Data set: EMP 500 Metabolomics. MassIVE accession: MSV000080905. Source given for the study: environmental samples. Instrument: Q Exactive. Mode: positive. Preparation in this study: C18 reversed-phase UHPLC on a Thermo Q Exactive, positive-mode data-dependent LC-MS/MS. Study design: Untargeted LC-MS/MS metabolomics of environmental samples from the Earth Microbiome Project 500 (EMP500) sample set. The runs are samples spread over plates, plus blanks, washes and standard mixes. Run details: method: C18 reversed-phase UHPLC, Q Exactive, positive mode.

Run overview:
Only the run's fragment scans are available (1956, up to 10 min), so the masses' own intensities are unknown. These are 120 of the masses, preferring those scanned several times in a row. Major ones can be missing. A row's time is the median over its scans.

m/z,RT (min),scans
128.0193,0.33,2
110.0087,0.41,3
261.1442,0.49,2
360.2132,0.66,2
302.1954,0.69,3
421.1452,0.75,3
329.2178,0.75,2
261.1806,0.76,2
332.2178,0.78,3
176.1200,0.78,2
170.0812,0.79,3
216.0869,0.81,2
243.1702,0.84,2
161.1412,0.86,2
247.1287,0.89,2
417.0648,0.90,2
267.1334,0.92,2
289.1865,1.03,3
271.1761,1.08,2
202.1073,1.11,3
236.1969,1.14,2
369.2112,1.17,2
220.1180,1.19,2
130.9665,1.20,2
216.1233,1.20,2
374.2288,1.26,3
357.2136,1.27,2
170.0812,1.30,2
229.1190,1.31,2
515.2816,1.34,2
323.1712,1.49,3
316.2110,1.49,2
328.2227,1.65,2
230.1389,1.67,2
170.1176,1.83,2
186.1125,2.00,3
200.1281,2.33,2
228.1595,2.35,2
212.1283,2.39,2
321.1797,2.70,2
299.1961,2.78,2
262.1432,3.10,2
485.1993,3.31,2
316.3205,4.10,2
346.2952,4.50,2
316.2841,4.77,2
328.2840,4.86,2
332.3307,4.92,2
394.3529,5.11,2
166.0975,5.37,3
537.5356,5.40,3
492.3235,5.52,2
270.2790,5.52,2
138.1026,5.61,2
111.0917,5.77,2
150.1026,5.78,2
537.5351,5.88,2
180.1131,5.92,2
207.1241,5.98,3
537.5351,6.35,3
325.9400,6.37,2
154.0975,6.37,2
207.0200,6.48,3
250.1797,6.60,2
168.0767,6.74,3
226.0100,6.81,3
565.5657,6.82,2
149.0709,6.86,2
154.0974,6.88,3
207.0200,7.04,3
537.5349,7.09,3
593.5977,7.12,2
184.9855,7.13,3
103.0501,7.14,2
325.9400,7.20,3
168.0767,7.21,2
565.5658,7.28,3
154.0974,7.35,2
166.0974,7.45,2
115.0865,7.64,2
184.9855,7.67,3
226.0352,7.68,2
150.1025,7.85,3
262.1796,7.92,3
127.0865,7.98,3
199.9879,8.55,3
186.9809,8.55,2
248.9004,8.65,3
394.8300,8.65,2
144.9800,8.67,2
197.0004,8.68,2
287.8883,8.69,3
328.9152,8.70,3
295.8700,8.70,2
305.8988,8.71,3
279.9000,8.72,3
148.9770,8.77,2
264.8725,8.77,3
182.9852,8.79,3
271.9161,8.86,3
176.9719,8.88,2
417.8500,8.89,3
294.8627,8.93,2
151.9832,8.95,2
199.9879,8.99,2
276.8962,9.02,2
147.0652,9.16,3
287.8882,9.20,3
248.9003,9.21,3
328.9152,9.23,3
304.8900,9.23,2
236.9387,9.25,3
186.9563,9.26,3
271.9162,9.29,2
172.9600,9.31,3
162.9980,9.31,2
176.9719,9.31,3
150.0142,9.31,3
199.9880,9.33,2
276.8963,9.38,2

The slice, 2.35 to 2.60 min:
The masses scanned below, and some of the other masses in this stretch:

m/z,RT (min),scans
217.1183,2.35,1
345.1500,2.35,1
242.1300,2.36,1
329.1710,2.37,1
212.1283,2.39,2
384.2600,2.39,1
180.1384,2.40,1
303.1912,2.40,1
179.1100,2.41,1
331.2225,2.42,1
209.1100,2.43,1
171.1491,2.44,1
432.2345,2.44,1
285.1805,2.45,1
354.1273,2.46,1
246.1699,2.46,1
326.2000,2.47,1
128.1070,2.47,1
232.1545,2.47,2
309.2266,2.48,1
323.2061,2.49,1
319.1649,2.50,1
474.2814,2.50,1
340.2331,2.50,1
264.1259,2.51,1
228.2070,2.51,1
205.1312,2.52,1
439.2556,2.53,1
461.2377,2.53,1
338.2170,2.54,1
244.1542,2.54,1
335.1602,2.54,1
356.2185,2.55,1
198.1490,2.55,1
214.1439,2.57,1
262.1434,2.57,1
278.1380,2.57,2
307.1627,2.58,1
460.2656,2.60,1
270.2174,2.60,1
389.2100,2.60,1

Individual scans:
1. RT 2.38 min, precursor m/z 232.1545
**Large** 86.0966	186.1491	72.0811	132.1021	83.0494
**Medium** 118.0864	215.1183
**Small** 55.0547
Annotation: Ion formula C11H22NO4+; adduct and structure open. (p = 1.00).
Annotated peaks:
- 186.1491 C10H20NO2+ (loss of CH2O2)
- 132.1021 C6H14NO2+
- 118.0864 C5H12NO2+
- 86.0966 C5H12N+
- 83.0494 C5H7O+
- 72.0811 C4H10N+

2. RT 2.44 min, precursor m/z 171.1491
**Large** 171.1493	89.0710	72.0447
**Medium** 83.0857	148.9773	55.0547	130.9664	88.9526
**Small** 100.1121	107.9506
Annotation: C9H19N2O+; most likely C9H18N2O as [M+H]+. No structure assigned. (p = 0.88).
Chance of each structure for C9H18N2O [M+H]+:
- 3-Cyclohexyl-1,1-dimethylurea, CN(C)C(=O)NC1CCCCC1 0.27
- not listed 0.73
Annotated peaks:
- 171.1493 C9H19N2O+ (precursor)
- 100.1121 C6H14N+ (loss of C3H5NO)
- 89.0710 C3H9N2O+ (loss of C6H10)
- 83.0857 C6H11+ (loss of C3H8N2O)
- 72.0447 C3H6NO+ (loss of C6H13N)
- 55.0547 C4H7+

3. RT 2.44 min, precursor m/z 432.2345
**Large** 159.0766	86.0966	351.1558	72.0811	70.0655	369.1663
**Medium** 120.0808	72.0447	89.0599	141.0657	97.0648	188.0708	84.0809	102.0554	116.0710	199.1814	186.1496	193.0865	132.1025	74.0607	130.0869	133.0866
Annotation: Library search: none. Tentative formulas, best first: C19H34N3O8+ 0.27. Low-mass fragments fit 159.0766 C6H11N2O3+, 141.0657 C6H9N2O2+, 133.0866 C6H13O3+, 132.1025 C6H14NO2+, 130.0869 C6H12NO2+, 120.0808 C8H10N+, 116.0710 C5H10NO2+, 102.0554 C4H8NO2+, 89.0599 C4H9O2+, 86.0966 C5H12N+, 84.0809 C5H10N+, 74.0607 C3H8NO+, 72.0811 C4H10N+, 72.0447 C3H6NO+, 70.0655 C4H8N+. Possible markers: 86.0966 (leucine or isoleucine immonium), 70.0655 (proline immonium).

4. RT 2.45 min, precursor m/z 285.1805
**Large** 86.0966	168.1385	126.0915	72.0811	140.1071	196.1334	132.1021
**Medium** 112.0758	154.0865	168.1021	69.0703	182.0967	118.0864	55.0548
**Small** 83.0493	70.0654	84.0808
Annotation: C14H25N2O4+; most likely C14H24N2O4 as [M+H]+. No structure assigned. (p = 0.97). Likely class: Carboxylic acids and derivatives.
Annotated peaks:
- 196.1334 C11H18NO2+ (loss of C3H7NO2)
- 182.0967 C13H12N+
- 168.1385 C10H18NO+
- 168.1021 C9H14NO2+
- 154.0865 C8H12NO2+
- 140.1071 C8H14NO+
- 132.1021 C6H14NO2+
- 126.0915 C7H12NO+
- 118.0864 C5H12NO2+
- 112.0758 C6H10NO+
- 86.0966 C5H12N+
- 83.0493 C5H7O+
- 72.0811 C4H10N+
- 69.0703 C5H9+
- 55.0548 C4H7+

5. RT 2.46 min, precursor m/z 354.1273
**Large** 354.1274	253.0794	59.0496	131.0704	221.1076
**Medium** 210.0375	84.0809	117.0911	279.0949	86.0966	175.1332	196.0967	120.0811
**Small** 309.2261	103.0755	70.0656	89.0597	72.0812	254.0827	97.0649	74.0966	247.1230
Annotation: C19H20N3O2S+; most likely C19H19N3O2S as [M+H]+. No structure assigned. (p = 0.92). Likely class: Benzothiazepines.
Chance of each structure for C19H19N3O2S [M+H]+:
- O=C(O)CN1CCN(C2=Nc3ccccc3Sc3ccccc32)CC1 (in silico) 0.22
- not listed 0.78
Annotated peaks:
- 354.1274 C19H20N3O2S+ (precursor)
- 279.0949 C17H15N2S+ (loss of C2H5NO2)
- 253.0794 C15H13N2S+
- 221.1076 C15H13N2+
- 210.0375 C13H8NS+
- 120.0811 C8H10N+
- 117.0911 C6H13O2+
- 103.0755 C5H11O2+
- 97.0649 C6H9O+
- 86.0966 C5H12N+
- 84.0809 C5H10N+
- 74.0966 C4H12N+
- 72.0812 C4H10N+
- 70.0656 C4H8N+
- 59.0496 C3H7O+

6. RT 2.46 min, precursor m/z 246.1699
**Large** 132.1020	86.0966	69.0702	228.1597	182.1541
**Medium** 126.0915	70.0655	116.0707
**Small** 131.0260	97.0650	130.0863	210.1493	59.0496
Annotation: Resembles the [M+H]+ spectrum of 3-hydroxypentanoyl leucine (CCC(O)CC(=O)NC(CC(C)C)C(=O)O, m/z 232.1543); the precursor differs by +CH2. Ion C12H24NO4+, neutral C12H23NO4. Most simply one more CH2 (methylated form or homolog), position undetermined. The scaffold is a hypothesis.
Annotated peaks:
- 228.1597 C12H22NO3+ (loss of H2O)
- 210.1493 C12H20NO2+ (loss of 2 H2O)
- 182.1541 C11H20NO+ (loss of CH2O2 + H2O)
- 132.1020 C6H14NO2+
- 130.0863 C6H12NO2+
- 126.0915 C7H12NO+
- 97.0650 C6H9O+
- 86.0966 C5H12N+
- 69.0702 C5H9+
- 59.0496 C3H7O+

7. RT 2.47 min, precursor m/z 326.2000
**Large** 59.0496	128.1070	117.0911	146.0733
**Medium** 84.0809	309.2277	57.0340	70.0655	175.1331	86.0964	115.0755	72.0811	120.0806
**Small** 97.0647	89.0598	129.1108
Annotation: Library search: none. Tentative formulas, best first: C14H32NO5S+ 0.54. Top candidate: [M+H]+ of C14H31NO5S. If C14H32NO5S+: fragments: 175.1331 C9H19O3+, 128.1070 C7H14NO+, 120.0806 C8H10N+, 117.0911 C6H13O2+, 115.0755 C6H11O2+, 97.0647 C6H9O+, 89.0598 C4H9O2+, 86.0964 C5H12N+, 84.0809 C5H10N+, 72.0811 C4H10N+, 70.0655 C4H8N+, 59.0496 C3H7O+, 57.0340 C3H5O+.

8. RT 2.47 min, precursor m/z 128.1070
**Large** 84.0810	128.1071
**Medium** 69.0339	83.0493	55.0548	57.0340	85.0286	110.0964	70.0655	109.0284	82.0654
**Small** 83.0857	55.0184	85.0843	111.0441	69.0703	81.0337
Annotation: Ion formula C7H14NO+; adduct and structure open. (p = 1.00).
Annotated peaks:
- 128.1071 C7H14NO+ (precursor)
- 110.0964 C7H12N+ (loss of H2O)
- 84.0810 C5H10N+ (loss of C2H4O)
- 83.0857 C6H11+ (loss of CH3NO)
- 83.0493 C5H7O+ (loss of C2H7N)
- 82.0654 C5H8N+ (loss of C2H6O)
- 70.0655 C4H8N+ (loss of C3H6O)
- 69.0339 C4H5O+ (loss of C3H9N)
- 57.0340 C3H5O+ (loss of C4H9N)
- 55.0548 C4H7+ (loss of C3H7NO)
- 55.0184 C3H3O+ (loss of C4H11N)

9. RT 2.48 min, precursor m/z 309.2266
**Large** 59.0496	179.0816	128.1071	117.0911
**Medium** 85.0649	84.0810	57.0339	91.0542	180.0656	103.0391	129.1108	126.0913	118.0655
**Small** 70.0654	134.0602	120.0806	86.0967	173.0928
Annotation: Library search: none. Formula: undetermined. Low-mass fragments fit 128.1071 C7H14NO+, 117.0911 C6H13O2+, 103.0391 C4H7O3+, 91.0542 C7H7+, 85.0649 C5H9O+, 84.0810 C5H10N+, 59.0496 C3H7O+, 57.0339 C3H5O+.

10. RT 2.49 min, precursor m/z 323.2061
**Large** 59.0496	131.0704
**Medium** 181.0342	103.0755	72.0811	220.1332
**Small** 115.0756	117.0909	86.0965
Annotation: C15H31O7+; most likely C15H30O7 as [M+H]+. No structure assigned. (p = 0.93).
Annotated peaks:
- 181.0342 C5H9O7+
- 131.0704 C6H11O3+
- 115.0756 C6H11O2+
- 103.0755 C5H11O2+
- 59.0496 C3H7O+

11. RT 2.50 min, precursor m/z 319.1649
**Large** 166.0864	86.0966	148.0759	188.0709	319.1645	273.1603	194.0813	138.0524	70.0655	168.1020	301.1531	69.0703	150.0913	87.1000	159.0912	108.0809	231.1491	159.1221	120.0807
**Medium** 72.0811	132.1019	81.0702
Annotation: C17H23N2O4+; most likely C17H22N2O4 as [M+H]+. No structure assigned. (p = 0.82).
Annotated peaks:
- 319.1645 C17H23N2O4+ (precursor)
- 273.1603 C16H21N2O2+ (loss of CH2O2)
- 231.1491 C14H19N2O+ (loss of C3H4O3)
- 194.0813 C10H12NO3+
- 188.0709 C11H10NO2+
- 168.1020 C9H14NO2+
- 166.0864 C9H12NO2+
- 159.0912 C10H11N2+
- 150.0913 C9H12NO+
- 148.0759 C9H10NO+
- 132.1019 C6H14NO2+
- 120.0807 C8H10N+
- 108.0809 C7H10N+
- 86.0966 C5H12N+
- 81.0702 C6H9+
- 72.0811 C4H10N+
- 70.0655 C4H8N+
- 69.0703 C5H9+

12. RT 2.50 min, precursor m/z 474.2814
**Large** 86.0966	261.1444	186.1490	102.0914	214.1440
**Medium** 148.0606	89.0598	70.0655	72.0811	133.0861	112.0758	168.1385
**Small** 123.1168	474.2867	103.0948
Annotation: C22H40N3O8+; most likely C22H39N3O8 as [M+H]+. No structure assigned. (p = 0.89).
Annotated peaks:
- 474.2867 C22H40N3O8+ (precursor)
- 261.1444 C11H21N2O5+
- 214.1440 C11H20NO3+
- 186.1490 C10H20NO2+
- 168.1385 C10H18NO+
- 148.0606 C5H10NO4+
- 133.0861 C6H13O3+
- 123.1168 C9H15+
- 112.0758 C6H10NO+
- 102.0914 C5H12NO+
- 89.0598 C4H9O2+
- 86.0966 C5H12N+
- 72.0811 C4H10N+
- 70.0655 C4H8N+

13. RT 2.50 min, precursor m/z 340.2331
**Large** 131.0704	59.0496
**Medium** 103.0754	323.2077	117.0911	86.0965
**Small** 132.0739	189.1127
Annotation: Comes out with scan 10, and the two masses fit one molecule, C15H30O7, as [M+H]+ there and [M+NH4]+ here. That would make the ion C15H34NO7+.
Chance of each structure for C15H30O7 [M+NH4]+:
- CC(O)COC(C)COC(C)COC(C)COC(C)C(=O)O (in silico) 0.17
- not listed 0.83
Annotated peaks:
- 323.2077 C15H31O7+ (loss of NH3)
- 131.0704 C6H11O3+
- 117.0911 C6H13O2+
- 103.0754 C5H11O2+
- 59.0496 C3H7O+

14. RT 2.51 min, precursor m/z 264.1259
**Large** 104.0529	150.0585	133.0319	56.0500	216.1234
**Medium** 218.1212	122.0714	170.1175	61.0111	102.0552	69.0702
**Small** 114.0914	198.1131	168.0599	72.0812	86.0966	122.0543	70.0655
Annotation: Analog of Met-C4:0 (CCCC(=O)NC(CCSC)C(=O)O); mass difference +44.0262, +C2H4O. Formula C11H21NO4S, [M+H]+. The scaffold is a hypothesis.
Annotated peaks:
- 218.1212 C10H20NO2S+ (loss of CH2O2)
- 216.1234 C10H18NO4+ (loss of CH4S)
- 170.1175 C9H16NO2+ (loss of C2H6O2S)
- 150.0585 C5H12NO2S+
- 133.0319 C5H9O2S+
- 104.0529 C4H10NS+
- 102.0552 C4H8NO2+
- 61.0111 C2H5S+
- 56.0500 C3H6N+

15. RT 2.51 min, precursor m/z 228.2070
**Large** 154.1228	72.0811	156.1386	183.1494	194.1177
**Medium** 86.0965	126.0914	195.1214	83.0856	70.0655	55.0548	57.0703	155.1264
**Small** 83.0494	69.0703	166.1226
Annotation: Tentative composition C12H26N3O+. (p = 0.66).
Annotated peaks:
- 183.1494 C10H19N2O+ (loss of C2H7N)
- 156.1386 C9H18NO+ (loss of C3H8N2)
- 154.1228 C9H16NO+ (loss of C3H10N2)
- 126.0914 C7H12NO+
- 86.0965 C5H12N+
- 83.0856 C6H11+
- 83.0494 C5H7O+
- 72.0811 C4H10N+
- 70.0655 C4H8N+
- 57.0703 C4H9+
- 55.0548 C4H7+

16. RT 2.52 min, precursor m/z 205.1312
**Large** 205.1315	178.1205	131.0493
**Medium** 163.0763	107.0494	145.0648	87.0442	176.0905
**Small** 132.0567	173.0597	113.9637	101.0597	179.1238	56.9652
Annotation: Ion formula C10H18N2NaO+; adduct and structure open. A better scan would help confirm this. (p = 0.93).
Annotated peaks:
- 205.1315 C10H18N2NaO+ (precursor)
- 178.1205 C9H17NNaO+ (loss of HCN)
- 107.0494 C7H7O+

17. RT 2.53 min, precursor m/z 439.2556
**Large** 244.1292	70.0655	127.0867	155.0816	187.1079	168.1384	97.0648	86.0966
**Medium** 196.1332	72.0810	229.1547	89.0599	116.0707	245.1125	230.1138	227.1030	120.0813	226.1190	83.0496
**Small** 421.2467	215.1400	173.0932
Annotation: C21H35N4O6+; most likely C21H34N4O6 as [M+H]+. No structure assigned. (p = 0.85).
Chance of each structure for C21H34N4O6 [M+H]+:
- CCCC=CC(=O)NC(C(=O)NCC(=O)N1CCCC1C(=O)NC(C)C(=O)O)C(C)C (in silico) 0.12
- not listed 0.88
Annotated peaks:
- 421.2467 C21H33N4O5+ (loss of H2O)
- 245.1125 C10H17N2O5+
- 244.1292 C10H18N3O4+
- 230.1138 C9H16N3O4+
- 229.1547 C11H21N2O3+
- 227.1030 C10H15N2O4+
- 226.1190 C10H16N3O3+
- 215.1400 C10H19N2O3+
- 196.1332 C11H18NO2+
- 187.1079 C8H15N2O3+
- 173.0932 C7H13N2O3+
- 168.1384 C10H18NO+
- 155.0816 C7H11N2O2+
- 127.0867 C6H11N2O+
- 120.0813 C8H10N+
- 116.0707 C5H10NO2+
- 97.0648 C6H9O+
- 86.0966 C5H12N+
- 83.0496 C5H7O+
- 72.0810 C4H10N+
- 70.0655 C4H8N+

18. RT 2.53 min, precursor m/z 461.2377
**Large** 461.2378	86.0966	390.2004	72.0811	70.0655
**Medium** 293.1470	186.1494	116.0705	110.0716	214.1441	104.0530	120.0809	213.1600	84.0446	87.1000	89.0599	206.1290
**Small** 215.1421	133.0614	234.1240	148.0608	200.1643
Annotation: Appears at about the same time as scan 17, and together they fit one molecule, C21H34N4O6, as [M+H]+ there and [M+Na]+ here. So this ion is probably C21H34N4NaO6+.
Annotated peaks:
- 461.2378 C21H34N4NaO6+ (precursor)
- 390.2004 C18H29N3NaO5+ (loss of C3H5NO)
- 234.1240 C12H16N3O2+
- 214.1441 C11H20NO3+
- 213.1600 C11H21N2O2+
- 206.1290 C11H16N3O+
- 200.1643 C11H22NO2+
- 186.1494 C10H20NO2+
- 148.0608 C5H10NO4+
- 133.0614 C4H9N2O3+
- 120.0809 C8H10N+
- 116.0705 C5H10NO2+
- 110.0716 C5H8N3+
- 86.0966 C5H12N+
- 84.0446 C4H6NO+
- 72.0811 C4H10N+
- 70.0655 C4H8N+

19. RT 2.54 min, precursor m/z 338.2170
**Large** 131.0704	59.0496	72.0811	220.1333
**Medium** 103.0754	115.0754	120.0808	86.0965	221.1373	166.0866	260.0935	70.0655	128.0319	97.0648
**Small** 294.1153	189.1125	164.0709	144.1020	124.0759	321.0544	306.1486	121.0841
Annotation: Tentative composition C15H32NO7+. (p = 0.75).
Annotated peaks:
- 220.1333 C13H18NO2+
- 189.1125 C9H17O4+
- 166.0866 C9H12NO2+
- 164.0709 C9H10NO2+
- 131.0704 C6H11O3+
- 115.0754 C6H11O2+
- 103.0754 C5H11O2+
- 97.0648 C6H9O+
- 59.0496 C3H7O+

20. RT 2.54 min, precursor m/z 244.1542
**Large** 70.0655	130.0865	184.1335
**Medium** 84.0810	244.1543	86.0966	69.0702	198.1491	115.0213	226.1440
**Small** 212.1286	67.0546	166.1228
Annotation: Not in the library, but it fragments like 3-hydroxypentanoyl proline (CCC(O)CC(=O)N1CCCC1C(=O)O) offset by +28.0313 = +C2H4. Ion C12H22NO4+, neutral C12H21NO4. Treat the relationship as a lead only.
Annotated peaks:
- 244.1543 C12H22NO4+ (precursor)
- 226.1440 C12H20NO3+ (loss of H2O)
- 212.1286 C11H18NO3+ (loss of CH4O)
- 184.1335 C10H18NO2+ (loss of C2H4O2)
- 166.1228 C10H16NO+ (loss of C2H6O3)
- 130.0865 C6H12NO2+
- 70.0655 C4H8N+

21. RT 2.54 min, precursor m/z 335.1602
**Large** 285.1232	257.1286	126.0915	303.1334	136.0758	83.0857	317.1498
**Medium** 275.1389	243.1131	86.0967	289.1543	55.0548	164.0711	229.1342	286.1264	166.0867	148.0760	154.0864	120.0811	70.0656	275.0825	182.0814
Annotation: C17H23N2O5+; most likely C17H22N2O5 as [M+H]+. No structure assigned. (p = 0.92).
Annotated peaks:
- 317.1498 C17H21N2O4+ (loss of H2O)
- 303.1334 C16H19N2O4+ (loss of CH4O)
- 289.1543 C16H21N2O3+ (loss of CH2O2)
- 285.1232 C16H17N2O3+
- 275.1389 C15H19N2O3+ (loss of C2H4O2)
- 257.1286 C15H17N2O2+ (loss of C2H6O3)
- 243.1131 C14H15N2O2+ (loss of C3H8O3)
- 229.1342 C14H17N2O+
- 182.0814 C9H12NO3+
- 166.0867 C9H12NO2+
- 164.0711 C9H10NO2+
- 154.0864 C8H12NO2+
- 148.0760 C9H10NO+
- 136.0758 C8H10NO+
- 126.0915 C7H12NO+
- 120.0811 C8H10N+
- 86.0967 C5H12N+
- 83.0857 C6H11+
- 70.0656 C4H8N+
- 55.0548 C4H7+

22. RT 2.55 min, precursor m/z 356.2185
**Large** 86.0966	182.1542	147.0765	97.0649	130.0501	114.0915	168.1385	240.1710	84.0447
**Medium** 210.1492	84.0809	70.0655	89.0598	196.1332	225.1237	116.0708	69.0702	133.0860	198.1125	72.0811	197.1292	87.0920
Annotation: C17H30N3O5+; most likely C17H29N3O5 as [M+H]+. No structure assigned. (p = 0.99).
Annotated peaks:
- 240.1710 C12H22N3O2+
- 225.1237 C11H17N2O3+
- 210.1492 C12H20NO2+
- 198.1125 C10H16NO3+
- 197.1292 C10H17N2O2+
- 196.1332 C11H18NO2+
- 182.1542 C11H20NO+
- 168.1385 C10H18NO+
- 147.0765 C5H11N2O3+
- 130.0501 C5H8NO3+
- 116.0708 C5H10NO2+
- 114.0915 C6H12NO+
- 97.0649 C6H9O+
- 87.0920 C4H11N2+
- 86.0966 C5H12N+
- 84.0809 C5H10N+
- 84.0447 C4H6NO+
- 72.0811 C4H10N+
- 70.0655 C4H8N+
- 69.0702 C5H9+

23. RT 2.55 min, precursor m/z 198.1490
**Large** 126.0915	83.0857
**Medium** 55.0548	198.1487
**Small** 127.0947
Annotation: Ion formula C11H20NO2+; adduct and structure open. (p = 1.00).
Annotated peaks:
- 198.1487 C11H20NO2+ (precursor)
- 126.0915 C7H12NO+ (loss of C4H8O)
- 83.0857 C6H11+
- 55.0548 C4H7+

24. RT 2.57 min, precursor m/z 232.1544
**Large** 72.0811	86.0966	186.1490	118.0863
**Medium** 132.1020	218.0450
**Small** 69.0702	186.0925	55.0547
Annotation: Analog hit: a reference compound | CCCC(NC(=O)CC)C(=O)O | [M+H]+ | delta +58.0419 | +C3H6O. Formula C11H21NO4, [M+H]+. The scaffold is a hypothesis.
Annotated peaks:
- 186.1490 C10H20NO2+ (loss of CH2O2)
- 132.1020 C6H14NO2+
- 118.0863 C5H12NO2+
- 86.0966 C5H12N+
- 72.0811 C4H10N+
- 69.0702 C5H9+
- 55.0547 C4H7+

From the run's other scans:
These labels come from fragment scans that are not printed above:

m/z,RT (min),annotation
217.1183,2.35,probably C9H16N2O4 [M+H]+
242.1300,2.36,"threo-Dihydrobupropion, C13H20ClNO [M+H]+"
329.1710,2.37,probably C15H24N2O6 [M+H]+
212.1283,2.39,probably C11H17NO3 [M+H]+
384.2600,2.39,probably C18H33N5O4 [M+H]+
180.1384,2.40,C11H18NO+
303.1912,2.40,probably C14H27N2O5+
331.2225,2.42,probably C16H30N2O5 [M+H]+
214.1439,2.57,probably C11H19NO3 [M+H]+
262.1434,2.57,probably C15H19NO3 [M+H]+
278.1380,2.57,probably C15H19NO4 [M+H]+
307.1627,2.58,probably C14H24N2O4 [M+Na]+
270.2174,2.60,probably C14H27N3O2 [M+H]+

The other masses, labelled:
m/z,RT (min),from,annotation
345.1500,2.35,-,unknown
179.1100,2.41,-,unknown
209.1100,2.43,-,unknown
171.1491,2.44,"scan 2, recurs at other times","probably C9H18N2O [M+H]+ (perhaps background, or a peak's tail)"
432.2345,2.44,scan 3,unknown
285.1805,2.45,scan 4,probably C14H24N2O4 [M+H]+
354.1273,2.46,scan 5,probably C19H19N3O2S [M+H]+
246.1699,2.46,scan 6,probably C12H23NO4 [M+H]+
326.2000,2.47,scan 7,unknown
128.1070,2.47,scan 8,C7H14NO+
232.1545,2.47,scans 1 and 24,probably C11H21NO4 [M+H]+
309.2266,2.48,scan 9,unknown
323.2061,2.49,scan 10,probably C15H30O7 [M+H]+
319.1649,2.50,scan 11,probably C17H22N2O4 [M+H]+
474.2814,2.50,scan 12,probably C22H39N3O8 [M+H]+
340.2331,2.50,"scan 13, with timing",probably [M+NH4]+ of the molecule that gives 323.2061 (C15H30O7)
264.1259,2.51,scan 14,probably C11H21NO4S [M+H]+
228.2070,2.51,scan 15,tentatively C12H26N3O+
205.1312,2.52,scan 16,probably C10H18N2NaO+
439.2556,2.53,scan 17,probably C21H34N4O6 [M+H]+
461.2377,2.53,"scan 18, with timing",probably [M+Na]+ of the molecule that gives 439.2556 (C21H34N4O6)
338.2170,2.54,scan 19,tentatively C15H32NO7+
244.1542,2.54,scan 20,C12H22NO4+
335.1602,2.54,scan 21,probably C17H22N2O5 [M+H]+
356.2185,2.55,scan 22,probably C17H29N3O5 [M+H]+
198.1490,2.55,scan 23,C11H20NO2+
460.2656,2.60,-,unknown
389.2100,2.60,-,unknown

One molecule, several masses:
- At 2.49 min, 2 masses probably come from one molecule, C15H30O7: 323.2061 [M+H]+ and 340.2331 [M+NH4]+.
- At 2.53 min, 2 masses probably come from one molecule, C21H34N4O6: 439.2556 [M+H]+ and 461.2377 [M+Na]+.